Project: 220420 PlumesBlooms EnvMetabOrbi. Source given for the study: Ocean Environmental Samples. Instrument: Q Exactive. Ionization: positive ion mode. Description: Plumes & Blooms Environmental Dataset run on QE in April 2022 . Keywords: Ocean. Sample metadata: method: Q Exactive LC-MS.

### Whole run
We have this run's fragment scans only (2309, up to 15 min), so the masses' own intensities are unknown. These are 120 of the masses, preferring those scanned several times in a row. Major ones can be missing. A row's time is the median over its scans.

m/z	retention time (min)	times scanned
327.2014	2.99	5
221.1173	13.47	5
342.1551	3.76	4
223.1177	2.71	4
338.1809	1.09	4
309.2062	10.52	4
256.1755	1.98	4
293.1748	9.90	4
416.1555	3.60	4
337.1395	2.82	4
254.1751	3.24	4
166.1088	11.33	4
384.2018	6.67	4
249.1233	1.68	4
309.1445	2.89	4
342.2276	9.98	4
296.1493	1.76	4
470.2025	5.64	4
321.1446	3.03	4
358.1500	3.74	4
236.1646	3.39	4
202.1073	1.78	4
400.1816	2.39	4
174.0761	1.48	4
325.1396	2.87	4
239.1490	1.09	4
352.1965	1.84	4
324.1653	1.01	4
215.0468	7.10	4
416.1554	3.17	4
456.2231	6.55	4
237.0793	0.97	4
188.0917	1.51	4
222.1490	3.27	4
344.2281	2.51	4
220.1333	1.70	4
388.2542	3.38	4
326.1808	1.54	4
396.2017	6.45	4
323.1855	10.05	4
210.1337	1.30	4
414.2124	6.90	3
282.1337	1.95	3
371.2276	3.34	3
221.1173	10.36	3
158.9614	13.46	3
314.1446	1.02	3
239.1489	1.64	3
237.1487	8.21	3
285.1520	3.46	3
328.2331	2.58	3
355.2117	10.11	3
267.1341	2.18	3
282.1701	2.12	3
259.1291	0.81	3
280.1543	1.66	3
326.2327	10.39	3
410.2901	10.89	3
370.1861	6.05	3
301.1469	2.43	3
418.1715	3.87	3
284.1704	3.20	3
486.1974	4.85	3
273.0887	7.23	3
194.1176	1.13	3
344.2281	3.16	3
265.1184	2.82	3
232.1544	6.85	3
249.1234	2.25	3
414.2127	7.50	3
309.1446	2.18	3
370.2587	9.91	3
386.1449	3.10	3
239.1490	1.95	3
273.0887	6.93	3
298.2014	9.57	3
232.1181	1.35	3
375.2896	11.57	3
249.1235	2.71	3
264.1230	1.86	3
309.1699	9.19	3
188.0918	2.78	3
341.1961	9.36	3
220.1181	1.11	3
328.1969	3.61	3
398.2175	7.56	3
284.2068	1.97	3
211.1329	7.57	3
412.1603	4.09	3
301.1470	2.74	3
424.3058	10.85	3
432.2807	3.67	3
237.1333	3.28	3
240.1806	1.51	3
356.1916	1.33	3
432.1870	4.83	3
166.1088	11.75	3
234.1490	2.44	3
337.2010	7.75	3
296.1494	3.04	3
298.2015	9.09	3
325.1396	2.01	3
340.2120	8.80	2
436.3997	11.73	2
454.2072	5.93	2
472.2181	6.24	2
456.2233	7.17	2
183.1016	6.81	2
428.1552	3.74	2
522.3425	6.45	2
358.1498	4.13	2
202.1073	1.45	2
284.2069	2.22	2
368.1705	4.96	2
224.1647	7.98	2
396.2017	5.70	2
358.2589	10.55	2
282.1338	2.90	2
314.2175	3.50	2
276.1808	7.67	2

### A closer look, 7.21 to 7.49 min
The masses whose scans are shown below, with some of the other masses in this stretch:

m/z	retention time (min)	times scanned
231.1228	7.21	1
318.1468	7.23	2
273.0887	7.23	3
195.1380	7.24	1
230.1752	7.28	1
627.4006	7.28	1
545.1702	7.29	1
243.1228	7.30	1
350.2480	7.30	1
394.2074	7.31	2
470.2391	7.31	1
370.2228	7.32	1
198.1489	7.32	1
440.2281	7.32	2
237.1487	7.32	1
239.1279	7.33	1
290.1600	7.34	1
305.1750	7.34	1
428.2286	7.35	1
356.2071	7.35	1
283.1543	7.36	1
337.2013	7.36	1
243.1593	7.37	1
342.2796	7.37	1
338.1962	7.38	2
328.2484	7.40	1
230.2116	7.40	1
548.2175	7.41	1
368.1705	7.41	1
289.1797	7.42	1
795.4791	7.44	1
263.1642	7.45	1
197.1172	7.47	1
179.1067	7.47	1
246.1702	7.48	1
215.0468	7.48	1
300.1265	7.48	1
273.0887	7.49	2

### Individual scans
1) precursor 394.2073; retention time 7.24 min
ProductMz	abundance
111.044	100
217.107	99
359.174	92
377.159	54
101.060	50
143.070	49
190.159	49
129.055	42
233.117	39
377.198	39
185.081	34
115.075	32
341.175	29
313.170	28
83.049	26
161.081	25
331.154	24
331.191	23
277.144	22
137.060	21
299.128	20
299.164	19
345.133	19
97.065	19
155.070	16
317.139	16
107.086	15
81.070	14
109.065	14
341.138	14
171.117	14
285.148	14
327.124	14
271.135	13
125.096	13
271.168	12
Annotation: The ion is C17H32NO9+. Likely class: Carboxylic acids and derivatives. This scan alone may not settle the call.
Peak formulas, by exact mass: 81.070 C6H9+; 83.049 C5H7O+; 97.065 C6H9O+; 101.060 C5H9O2+; 107.086 C8H11+; 109.065 C7H9O+; 111.044 C6H7O2+; 115.075 C6H11O2+; 125.096 C8H13O+; 129.055 C6H9O3+; 137.060 C8H9O2+; 143.070 C7H11O3+; 155.070 C8H11O3+; 161.081 C7H13O4+; 171.117 C13H15+; 185.081 C9H13O4+; 190.159 C13H20N+; 217.107 C10H17O5+; 233.117 C14H17O3+; 277.144 C16H21O4+

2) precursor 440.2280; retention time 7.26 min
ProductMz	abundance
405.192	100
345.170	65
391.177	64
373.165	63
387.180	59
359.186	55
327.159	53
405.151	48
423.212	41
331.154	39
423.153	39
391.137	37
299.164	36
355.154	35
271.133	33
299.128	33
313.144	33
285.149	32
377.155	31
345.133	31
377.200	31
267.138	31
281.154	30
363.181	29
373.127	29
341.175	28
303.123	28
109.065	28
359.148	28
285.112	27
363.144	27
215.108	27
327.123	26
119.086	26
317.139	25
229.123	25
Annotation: Ion C22H34NO8+, likely [M+NH4]+ of C22H30O8; structure open.
Peak formulas, by exact mass: 109.065 C7H9O+; 119.086 C9H11+; 215.108 C14H15O2+; 229.123 C15H17O2+; 281.154 C19H21O2+; 299.164 C19H23O3+; 313.144 C19H21O4+; 327.123 C19H19O5+; 327.159 C20H23O4+; 331.154 C19H23O5+; 341.175 C21H25O4+; 345.133 C19H21O6+; 345.170 C20H25O5+; 355.154 C21H23O5+; 359.148 C20H23O6+; 359.186 C21H27O5+; 363.144 C19H23O7+; 363.181 C20H27O6+ (C2H7NO2 lost); 373.165 C21H25O6+; 387.180 C22H27O6+ (2 H2O + NH3 lost); 405.192 C22H29O7+ (H2O + NH3 lost)

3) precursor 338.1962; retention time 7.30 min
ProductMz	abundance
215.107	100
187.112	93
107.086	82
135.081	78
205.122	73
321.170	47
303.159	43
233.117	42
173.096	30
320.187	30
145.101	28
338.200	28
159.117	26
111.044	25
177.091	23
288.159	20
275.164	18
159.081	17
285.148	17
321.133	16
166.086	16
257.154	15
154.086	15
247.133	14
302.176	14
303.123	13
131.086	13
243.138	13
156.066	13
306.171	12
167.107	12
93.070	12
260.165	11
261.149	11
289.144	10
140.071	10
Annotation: The ion is C18H28NO5+.
Peak formulas, by exact mass: 93.070 C7H9+; 107.086 C8H11+; 111.044 C6H7O2+; 131.086 C10H11+; 135.081 C9H11O+; 140.071 C7H10NO2+; 145.101 C11H13+; 154.086 C8H12NO2+; 156.066 C7H10NO3+; 159.081 C11H11O+; 159.117 C12H15+; 166.086 C9H12NO2+; 167.107 C10H15O2+; 173.096 C12H13O+; 177.091 C11H13O2+; 187.112 C13H15O+; 205.122 C13H17O2+; 233.117 C14H17O3+; 243.138 C16H19O2+; 247.133 C15H19O3+ (C3H9NO2 lost); 257.154 C17H21O2+; 260.165 C16H22NO2+ (C2H6O3 lost); 261.149 C16H21O3+ (C2H7NO2 lost); 275.164 C17H23O3+ (CH5NO2 lost); 285.148 C18H21O3+ (2 H2O + NH3 lost); 288.159 C17H22NO3+; 289.144 C17H21O4+; 303.159 C18H23O4+ (H2O + NH3 lost); 306.171 C17H24NO4+ (CH4O lost); 320.187 C18H26NO4+ (H2O lost); 321.170 C18H25O5+ (NH3 lost); 338.200 C18H28NO5+ (precursor)

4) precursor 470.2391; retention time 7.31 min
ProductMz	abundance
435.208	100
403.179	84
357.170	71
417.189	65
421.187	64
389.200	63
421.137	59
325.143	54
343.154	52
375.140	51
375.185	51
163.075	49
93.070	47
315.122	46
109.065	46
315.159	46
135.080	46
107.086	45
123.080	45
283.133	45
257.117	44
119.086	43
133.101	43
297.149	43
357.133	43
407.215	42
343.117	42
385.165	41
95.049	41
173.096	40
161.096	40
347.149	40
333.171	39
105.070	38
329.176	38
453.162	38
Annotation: The ion is C23H36NO9+.
Peak formulas, by exact mass: 93.070 C7H9+; 95.049 C6H7O+; 105.070 C8H9+; 107.086 C8H11+; 109.065 C7H9O+; 119.086 C9H11+; 123.080 C8H11O+; 133.101 C10H13+; 135.080 C9H11O+; 161.096 C11H13O+; 163.075 C10H11O2+; 173.096 C12H13O+; 257.117 C16H17O3+; 325.143 C20H21O4+; 329.176 C20H25O4+; 343.154 C20H23O5+; 357.133 C20H21O6+; 357.170 C21H25O5+; 385.165 C22H25O6+; 421.187 C22H29O8+

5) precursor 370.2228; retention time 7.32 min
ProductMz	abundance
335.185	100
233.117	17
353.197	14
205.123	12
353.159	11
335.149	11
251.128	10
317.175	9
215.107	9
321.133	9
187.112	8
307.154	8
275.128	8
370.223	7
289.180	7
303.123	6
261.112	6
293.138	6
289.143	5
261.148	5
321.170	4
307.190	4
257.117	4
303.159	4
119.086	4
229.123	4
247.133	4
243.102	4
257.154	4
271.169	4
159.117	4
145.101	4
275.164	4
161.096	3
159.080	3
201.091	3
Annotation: Ion C19H32NO6+, likely [M+NH4]+ of C19H28O6; structure open.
Peak formulas, by exact mass: 119.086 C9H11+; 187.112 C13H15O+; 205.123 C13H17O2+; 251.128 C14H19O4+; 257.117 C16H17O3+; 261.148 C16H21O3+; 275.128 C16H19O4+; 289.143 C17H21O4+; 289.180 C18H25O3+; 293.138 C16H21O5+; 303.159 C18H23O4+; 307.154 C17H23O5+; 307.190 C18H27O4+ (CH5NO2 lost); 317.175 C19H25O4+ (2 H2O + NH3 lost); 321.170 C18H25O5+; 335.185 C19H27O5+ (H2O + NH3 lost); 353.197 C19H29O6+ (NH3 lost); 370.223 C19H32NO6+ (precursor)

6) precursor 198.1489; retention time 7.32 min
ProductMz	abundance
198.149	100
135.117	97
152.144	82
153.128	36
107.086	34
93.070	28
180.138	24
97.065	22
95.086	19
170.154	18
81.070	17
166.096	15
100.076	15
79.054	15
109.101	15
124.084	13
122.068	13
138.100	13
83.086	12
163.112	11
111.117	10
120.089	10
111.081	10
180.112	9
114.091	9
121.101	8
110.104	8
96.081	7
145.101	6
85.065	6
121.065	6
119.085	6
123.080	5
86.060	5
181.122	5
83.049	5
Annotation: The ion is C11H20NO2+.
Peak formulas, by exact mass: 79.054 C6H7+; 81.070 C6H9+; 83.049 C5H7O+; 83.086 C6H11+; 85.065 C5H9O+; 86.060 C4H8NO+; 93.070 C7H9+; 95.086 C7H11+; 96.081 C6H10N+; 97.065 C6H9O+; 100.076 C5H10NO+ (C6H10O lost); 107.086 C8H11+ (C3H9NO2 lost); 109.101 C8H13+ (C3H7NO2 lost); 111.081 C7H11O+ (C4H9NO lost); 111.117 C8H15+ (C3H5NO2 lost); 114.091 C6H12NO+ (C5H8O lost); 119.085 C9H11+; 121.065 C8H9O+; 121.101 C9H13+ (C2H7NO2 lost); 123.080 C8H11O+ (C3H9NO lost); 135.117 C10H15+ (CH5NO2 lost); 145.101 C11H13+ (2 H2O + NH3 lost); 152.144 C10H18N+ (CH2O2 lost); 153.128 C10H17O+ (CH3NO lost); 163.112 C11H15O+ (H2O + NH3 lost); 170.154 C10H20NO+ (CO lost); 180.138 C11H18NO+ (H2O lost); 181.122 C11H17O2+ (NH3 lost); 198.149 C11H20NO2+ (precursor)

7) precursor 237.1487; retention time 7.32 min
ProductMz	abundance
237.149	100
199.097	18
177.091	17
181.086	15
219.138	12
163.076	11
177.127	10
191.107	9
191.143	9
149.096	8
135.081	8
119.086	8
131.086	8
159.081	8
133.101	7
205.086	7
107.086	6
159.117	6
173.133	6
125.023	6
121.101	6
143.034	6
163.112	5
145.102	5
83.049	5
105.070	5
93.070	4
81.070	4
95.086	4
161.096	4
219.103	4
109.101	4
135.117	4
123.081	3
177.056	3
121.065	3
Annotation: Ion C14H21O3+, likely [M+H]+ of C14H20O3; structure open.
Peak formulas, by exact mass: 81.070 C6H9+; 83.049 C5H7O+; 93.070 C7H9+; 95.086 C7H11+; 105.070 C8H9+; 107.086 C8H11+; 109.101 C8H13+; 119.086 C9H11+; 121.065 C8H9O+; 121.101 C9H13+; 123.081 C8H11O+; 125.023 C6H5O3+; 131.086 C10H11+; 133.101 C10H13+; 135.081 C9H11O+; 135.117 C10H15+; 145.102 C11H13+ (C3H8O3 lost); 149.096 C10H13O+ (C4H8O2 lost); 159.081 C11H11O+; 159.117 C12H15+ (C2H6O3 lost); 161.096 C11H13O+ (C3H8O2 lost); 163.076 C10H11O2+ (C4H10O lost); 163.112 C11H15O+ (C3H6O2 lost); 173.133 C13H17+ (CH2O2 + H2O lost); 177.091 C11H13O2+ (C3H8O lost); 177.127 C12H17O+ (C2H4O2 lost); 181.086 C10H13O3+ (C4H8 lost); 191.107 C12H15O2+ (C2H6O lost); 191.143 C13H19O+ (CH2O2 lost); 219.138 C14H19O2+ (H2O lost); 237.149 C14H21O3+ (precursor)

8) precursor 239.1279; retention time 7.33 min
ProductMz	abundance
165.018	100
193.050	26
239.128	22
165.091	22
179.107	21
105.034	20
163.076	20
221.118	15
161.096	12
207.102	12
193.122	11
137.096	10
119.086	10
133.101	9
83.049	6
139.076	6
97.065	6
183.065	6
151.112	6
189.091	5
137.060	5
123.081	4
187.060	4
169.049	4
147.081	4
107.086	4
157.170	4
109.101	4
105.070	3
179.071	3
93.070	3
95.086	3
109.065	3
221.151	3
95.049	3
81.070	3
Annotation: Ion C13H19O4+, likely [M+H]+ of C13H18O4; structure open.
Peak formulas, by exact mass: 83.049 C5H7O+; 97.065 C6H9O+; 105.034 C7H5O+; 119.086 C9H11+; 123.081 C8H11O+; 133.101 C10H13+; 137.060 C8H9O2+; 137.096 C9H13O+; 139.076 C8H11O2+; 147.081 C10H11O+ (C3H8O3 lost); 151.112 C10H15O+ (C3H4O3 lost); 161.096 C11H13O+ (C2H6O3 lost); 163.076 C10H11O2+ (C3H8O2 lost); 165.091 C10H13O2+ (C3H6O2 lost); 169.049 C8H9O4+ (C5H10 lost); 179.107 C11H15O2+ (C2H4O2 lost); 183.065 C9H11O4+ (C4H8 lost); 189.091 C12H13O2+; 193.122 C12H17O2+ (CH2O2 lost); 207.102 C12H15O3+ (CH4O lost); 221.118 C13H17O3+ (H2O lost); 239.128 C13H19O4+ (precursor)

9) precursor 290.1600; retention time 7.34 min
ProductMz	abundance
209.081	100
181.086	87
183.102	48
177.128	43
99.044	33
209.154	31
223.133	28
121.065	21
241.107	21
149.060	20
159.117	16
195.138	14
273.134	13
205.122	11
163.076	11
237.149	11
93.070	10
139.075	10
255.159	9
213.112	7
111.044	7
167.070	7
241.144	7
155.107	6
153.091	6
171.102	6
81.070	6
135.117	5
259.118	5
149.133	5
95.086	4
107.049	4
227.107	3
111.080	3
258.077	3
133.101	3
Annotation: Ion C13H24NO6+, likely [M+NH4]+ of C13H20O6; structure open.
Peak formulas, by exact mass: 81.070 C6H9+; 93.070 C7H9+; 95.086 C7H11+; 99.044 C5H7O2+; 111.044 C6H7O2+; 121.065 C8H9O+; 135.117 C10H15+; 139.075 C8H11O2+; 149.060 C9H9O2+; 149.133 C11H17+; 153.091 C9H13O2+; 155.107 C9H15O2+; 159.117 C12H15+; 163.076 C10H11O2+; 171.102 C9H15O3+; 177.128 C12H17O+; 181.086 C10H13O3+; 183.102 C10H15O3+; 195.138 C12H19O2+ (CH5NO4 lost); 209.081 C11H13O4+; 213.112 C11H17O4+ (C2H7NO2 lost); 241.107 C12H17O5+; 259.118 C12H19O6+ (CH5N lost); 273.134 C13H21O6+ (NH3 lost)
Structure candidates for C13H20O6 [M+NH4]+, most likely first: trimethyl hept-4-ene-1,1,7-tricarboxylate, COC(=O)CCC=CCCC(C(=O)OC)C(=O)OC (11%); C=C(C(=O)OC)C(CCCCC(=O)OC)C(=O)OC (in silico) (3%); none of these (86%)

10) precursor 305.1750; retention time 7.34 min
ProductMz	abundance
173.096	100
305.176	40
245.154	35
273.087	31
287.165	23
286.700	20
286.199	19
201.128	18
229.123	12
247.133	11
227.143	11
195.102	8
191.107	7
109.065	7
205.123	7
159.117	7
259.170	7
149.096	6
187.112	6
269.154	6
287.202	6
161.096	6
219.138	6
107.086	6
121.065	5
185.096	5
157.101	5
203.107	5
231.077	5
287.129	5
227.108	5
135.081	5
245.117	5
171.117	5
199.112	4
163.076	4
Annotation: The ion is C18H25O4+.
Peak formulas, by exact mass: 107.086 C8H11+; 109.065 C7H9O+; 121.065 C8H9O+; 135.081 C9H11O+; 149.096 C10H13O+; 157.101 C12H13+; 159.117 C12H15+; 161.096 C11H13O+; 163.076 C10H11O2+; 171.117 C13H15+; 173.096 C12H13O+; 185.096 C13H13O+; 187.112 C13H15O+; 191.107 C12H15O2+; 195.102 C11H15O3+; 199.112 C14H15O+; 201.128 C14H17O+; 203.107 C13H15O2+; 205.123 C13H17O2+; 219.138 C14H19O2+ (C4H6O2 lost); 227.108 C15H15O2+; 227.143 C16H19O+ (C2H6O3 lost); 229.123 C15H17O2+ (C3H8O2 lost); 245.117 C15H17O3+ (C3H8O lost); 245.154 C16H21O2+ (C2H4O2 lost); 247.133 C15H19O3+ (C3H6O lost); 259.170 C17H23O2+ (CH2O2 lost); 269.154 C18H21O2+ (2 H2O lost); 287.165 C18H23O3+ (H2O lost); 305.176 C18H25O4+ (precursor)

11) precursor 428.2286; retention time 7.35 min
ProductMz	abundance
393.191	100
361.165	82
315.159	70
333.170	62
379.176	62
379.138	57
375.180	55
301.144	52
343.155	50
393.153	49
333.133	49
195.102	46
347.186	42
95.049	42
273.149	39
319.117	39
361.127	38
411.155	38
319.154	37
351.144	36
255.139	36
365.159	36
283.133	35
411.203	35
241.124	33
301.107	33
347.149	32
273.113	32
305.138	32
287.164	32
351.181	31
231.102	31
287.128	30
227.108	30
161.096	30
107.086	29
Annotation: Ion C21H34NO8+, likely [M+NH4]+ of C21H30O8; structure open.
Peak formulas, by exact mass: 95.049 C6H7O+; 107.086 C8H11+; 161.096 C11H13O+; 195.102 C11H15O3+; 227.108 C15H15O2+; 231.102 C14H15O3+; 283.133 C18H19O3+; 287.164 C18H23O3+; 301.144 C18H21O4+; 315.159 C19H23O4+; 319.154 C18H23O5+; 333.133 C18H21O6+; 333.170 C19H25O5+; 343.155 C20H23O5+; 347.149 C19H23O6+; 347.186 C20H27O5+; 351.144 C18H23O7+; 351.181 C19H27O6+ (C2H7NO2 lost); 361.165 C20H25O6+; 365.159 C19H25O7+; 375.180 C21H27O6+ (2 H2O + NH3 lost); 379.176 C20H27O7+; 393.191 C21H29O7+ (H2O + NH3 lost)

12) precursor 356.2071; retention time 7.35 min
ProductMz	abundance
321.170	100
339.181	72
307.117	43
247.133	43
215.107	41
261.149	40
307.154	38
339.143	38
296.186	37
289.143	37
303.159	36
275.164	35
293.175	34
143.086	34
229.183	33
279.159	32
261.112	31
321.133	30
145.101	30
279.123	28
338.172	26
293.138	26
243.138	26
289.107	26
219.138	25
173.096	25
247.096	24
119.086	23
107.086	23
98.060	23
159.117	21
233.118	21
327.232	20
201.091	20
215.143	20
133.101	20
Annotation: The ion is C18H30NO6+.
Peak formulas, by exact mass: 98.060 C5H8NO+; 107.086 C8H11+; 119.086 C9H11+; 133.101 C10H13+; 143.086 C11H11+; 145.101 C11H13+; 159.117 C12H15+; 173.096 C12H13O+; 215.143 C15H19O+; 219.138 C14H19O2+; 229.183 C16H23N+•; 243.138 C16H19O2+; 247.133 C15H19O3+; 261.112 C15H17O4+; 261.149 C16H21O3+; 275.164 C17H23O3+; 279.123 C15H19O5+; 279.159 C16H23O4+ (C2H7NO2 lost); 289.143 C17H21O4+; 293.138 C16H21O5+; 293.175 C17H25O4+ (CH5NO2 lost); 296.186 C16H26NO4+ (C2H4O2 lost); 303.159 C18H23O4+ (2 H2O + NH3 lost); 307.154 C17H23O5+; 321.170 C18H25O5+ (H2O + NH3 lost); 338.172 C18H26O6+•; 339.181 C18H27O6+ (NH3 lost)

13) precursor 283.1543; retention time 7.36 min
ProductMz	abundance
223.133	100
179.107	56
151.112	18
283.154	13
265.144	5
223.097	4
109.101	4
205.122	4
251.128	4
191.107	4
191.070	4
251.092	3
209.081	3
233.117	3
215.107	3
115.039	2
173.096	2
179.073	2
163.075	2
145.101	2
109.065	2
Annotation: The ion is C15H23O5+.
Peak formulas, by exact mass: 109.101 C8H13+; 151.112 C10H15O+; 179.107 C11H15O2+; 205.122 C13H17O2+ (C2H6O3 lost); 223.097 C12H15O4+ (C3H8O lost); 223.133 C13H19O3+ (C2H4O2 lost); 265.144 C15H21O4+ (H2O lost); 283.154 C15H23O5+ (precursor)

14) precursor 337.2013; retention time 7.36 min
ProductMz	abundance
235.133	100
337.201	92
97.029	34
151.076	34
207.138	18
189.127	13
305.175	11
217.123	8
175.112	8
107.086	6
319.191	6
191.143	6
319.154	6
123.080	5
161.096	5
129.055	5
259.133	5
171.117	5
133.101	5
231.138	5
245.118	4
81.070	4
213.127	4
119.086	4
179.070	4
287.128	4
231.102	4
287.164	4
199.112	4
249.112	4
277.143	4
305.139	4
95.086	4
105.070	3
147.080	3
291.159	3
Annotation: The ion is C19H29O5+.
Peak formulas, by exact mass: 81.070 C6H9+; 97.029 C5H5O2+; 107.086 C8H11+; 123.080 C8H11O+; 129.055 C6H9O3+; 133.101 C10H13+; 151.076 C9H11O2+; 161.096 C11H13O+; 171.117 C13H15+; 175.112 C12H15O+; 189.127 C13H17O+; 191.143 C13H19O+; 207.138 C13H19O2+; 217.123 C14H17O2+; 231.138 C15H19O2+; 235.133 C14H19O3+; 259.133 C16H19O3+; 305.175 C18H25O4+ (CH4O lost); 319.191 C19H27O4+ (H2O lost); 337.201 C19H29O5+ (precursor)

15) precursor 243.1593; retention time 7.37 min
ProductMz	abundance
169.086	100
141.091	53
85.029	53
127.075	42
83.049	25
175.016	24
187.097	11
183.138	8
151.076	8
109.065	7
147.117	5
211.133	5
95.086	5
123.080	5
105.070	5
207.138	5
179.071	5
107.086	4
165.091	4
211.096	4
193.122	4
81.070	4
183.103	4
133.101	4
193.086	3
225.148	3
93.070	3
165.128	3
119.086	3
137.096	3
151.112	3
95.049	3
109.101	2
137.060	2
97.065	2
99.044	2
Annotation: Ion C13H23O4+, likely [M+H]+ of C13H22O4; structure open.
Peak formulas, by exact mass: 83.049 C5H7O+; 85.029 C4H5O2+; 95.086 C7H11+; 105.070 C8H9+; 107.086 C8H11+; 109.065 C7H9O+; 123.080 C8H11O+; 127.075 C7H11O2+; 141.091 C8H13O2+; 147.117 C11H15+; 169.086 C9H13O3+ (C4H10O lost); 183.138 C11H19O2+ (C2H4O2 lost); 187.097 C9H15O4+ (C4H8 lost); 207.138 C13H19O2+ (2 H2O lost); 211.133 C12H19O3+ (CH4O lost)

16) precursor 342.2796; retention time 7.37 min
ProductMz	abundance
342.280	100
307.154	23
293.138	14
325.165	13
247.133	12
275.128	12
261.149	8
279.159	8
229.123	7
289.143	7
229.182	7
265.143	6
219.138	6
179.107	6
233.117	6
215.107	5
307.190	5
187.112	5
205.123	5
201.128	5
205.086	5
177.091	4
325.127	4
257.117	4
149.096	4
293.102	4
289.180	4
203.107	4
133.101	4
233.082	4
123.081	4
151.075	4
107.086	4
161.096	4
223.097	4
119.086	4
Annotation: Fragments with one fitting formula: 149.096 C10H13O+, 133.101 C10H13+, 123.081 C8H11O+, 119.086 C9H11+, 107.086 C8H11+.

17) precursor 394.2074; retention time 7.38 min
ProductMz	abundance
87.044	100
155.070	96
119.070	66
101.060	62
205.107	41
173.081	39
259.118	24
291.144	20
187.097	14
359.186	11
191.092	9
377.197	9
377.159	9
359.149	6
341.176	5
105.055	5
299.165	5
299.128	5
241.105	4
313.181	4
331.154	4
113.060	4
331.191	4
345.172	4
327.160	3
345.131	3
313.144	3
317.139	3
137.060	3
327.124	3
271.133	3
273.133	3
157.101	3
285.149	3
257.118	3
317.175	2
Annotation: Ion C17H32NO9+, likely [M+NH4]+ of C17H28O9; structure open.
Peak formulas, by exact mass: 87.044 C4H7O2+; 101.060 C5H9O2+; 105.055 C4H9O3+; 113.060 C6H9O2+; 119.070 C5H11O3+; 155.070 C8H11O3+; 173.081 C8H13O4+; 187.097 C9H15O4+; 191.092 C8H15O5+; 205.107 C9H17O5+; 259.118 C12H19O6+; 291.144 C13H23O7+

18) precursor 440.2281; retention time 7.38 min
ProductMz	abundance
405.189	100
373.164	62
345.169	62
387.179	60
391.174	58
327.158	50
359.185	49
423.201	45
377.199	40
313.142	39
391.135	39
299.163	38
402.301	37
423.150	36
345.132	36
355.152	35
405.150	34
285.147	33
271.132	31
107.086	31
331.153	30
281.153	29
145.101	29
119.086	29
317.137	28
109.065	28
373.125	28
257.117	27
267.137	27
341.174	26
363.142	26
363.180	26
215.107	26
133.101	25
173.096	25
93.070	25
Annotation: The ion is C22H34NO8+. This scan alone may not settle the call.

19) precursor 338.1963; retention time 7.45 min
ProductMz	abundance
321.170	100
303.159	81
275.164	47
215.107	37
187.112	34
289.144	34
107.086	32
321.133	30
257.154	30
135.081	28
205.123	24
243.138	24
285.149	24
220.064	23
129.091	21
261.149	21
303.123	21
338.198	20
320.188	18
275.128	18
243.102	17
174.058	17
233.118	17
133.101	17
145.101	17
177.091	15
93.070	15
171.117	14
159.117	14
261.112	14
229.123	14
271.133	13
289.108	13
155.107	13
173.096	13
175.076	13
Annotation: The ion is C18H28NO5+.
Peak formulas, by exact mass: 93.070 C7H9+; 107.086 C8H11+; 129.091 C7H13O2+; 133.101 C10H13+; 135.081 C9H11O+; 145.101 C11H13+; 155.107 C9H15O2+; 159.117 C12H15+; 171.117 C13H15+; 173.096 C12H13O+; 175.076 C11H11O2+; 177.091 C11H13O2+; 187.112 C13H15O+; 205.123 C13H17O2+; 229.123 C15H17O2+; 233.118 C14H17O3+; 243.102 C15H15O3+; 243.138 C16H19O2+; 257.154 C17H21O2+; 261.112 C15H17O4+; 261.149 C16H21O3+ (C2H7NO2 lost); 271.133 C17H19O3+; 275.128 C16H19O4+; 275.164 C17H23O3+ (CH5NO2 lost); 285.149 C18H21O3+ (2 H2O + NH3 lost); 289.144 C17H21O4+; 303.159 C18H23O4+ (H2O + NH3 lost); 321.170 C18H25O5+ (NH3 lost); 338.198 C18H28NO5+ (precursor)

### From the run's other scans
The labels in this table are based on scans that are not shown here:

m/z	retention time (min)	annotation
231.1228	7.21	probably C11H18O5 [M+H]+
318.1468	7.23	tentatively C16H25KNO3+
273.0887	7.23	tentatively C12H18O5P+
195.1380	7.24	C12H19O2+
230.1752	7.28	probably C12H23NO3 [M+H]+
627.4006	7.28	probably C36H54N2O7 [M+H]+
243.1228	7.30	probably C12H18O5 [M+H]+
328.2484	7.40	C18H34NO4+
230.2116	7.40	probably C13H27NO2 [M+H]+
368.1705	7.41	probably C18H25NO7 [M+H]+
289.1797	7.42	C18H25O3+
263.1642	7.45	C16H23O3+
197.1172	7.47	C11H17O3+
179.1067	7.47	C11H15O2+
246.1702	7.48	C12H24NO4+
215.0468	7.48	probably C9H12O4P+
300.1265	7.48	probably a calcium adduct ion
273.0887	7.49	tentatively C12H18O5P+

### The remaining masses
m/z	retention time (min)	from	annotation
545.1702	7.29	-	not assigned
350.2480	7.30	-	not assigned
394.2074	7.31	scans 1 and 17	probably C17H28O9 [M+NH4]+
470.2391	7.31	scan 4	C23H36NO9+
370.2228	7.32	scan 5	probably C19H28O6 [M+NH4]+
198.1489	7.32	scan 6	C11H20NO2+
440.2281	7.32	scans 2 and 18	probably C22H30O8 [M+NH4]+
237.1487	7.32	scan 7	probably C14H20O3 [M+H]+
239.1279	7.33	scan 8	probably C13H18O4 [M+H]+
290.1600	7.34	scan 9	probably C13H20O6 [M+NH4]+
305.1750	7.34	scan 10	C18H25O4+
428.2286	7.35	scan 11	probably C21H30O8 [M+NH4]+
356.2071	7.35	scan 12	C18H30NO6+
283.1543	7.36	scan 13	C15H23O5+
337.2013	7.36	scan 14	C19H29O5+
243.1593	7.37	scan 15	probably C13H22O4 [M+H]+
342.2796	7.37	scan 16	not assigned
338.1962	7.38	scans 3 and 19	C18H28NO5+
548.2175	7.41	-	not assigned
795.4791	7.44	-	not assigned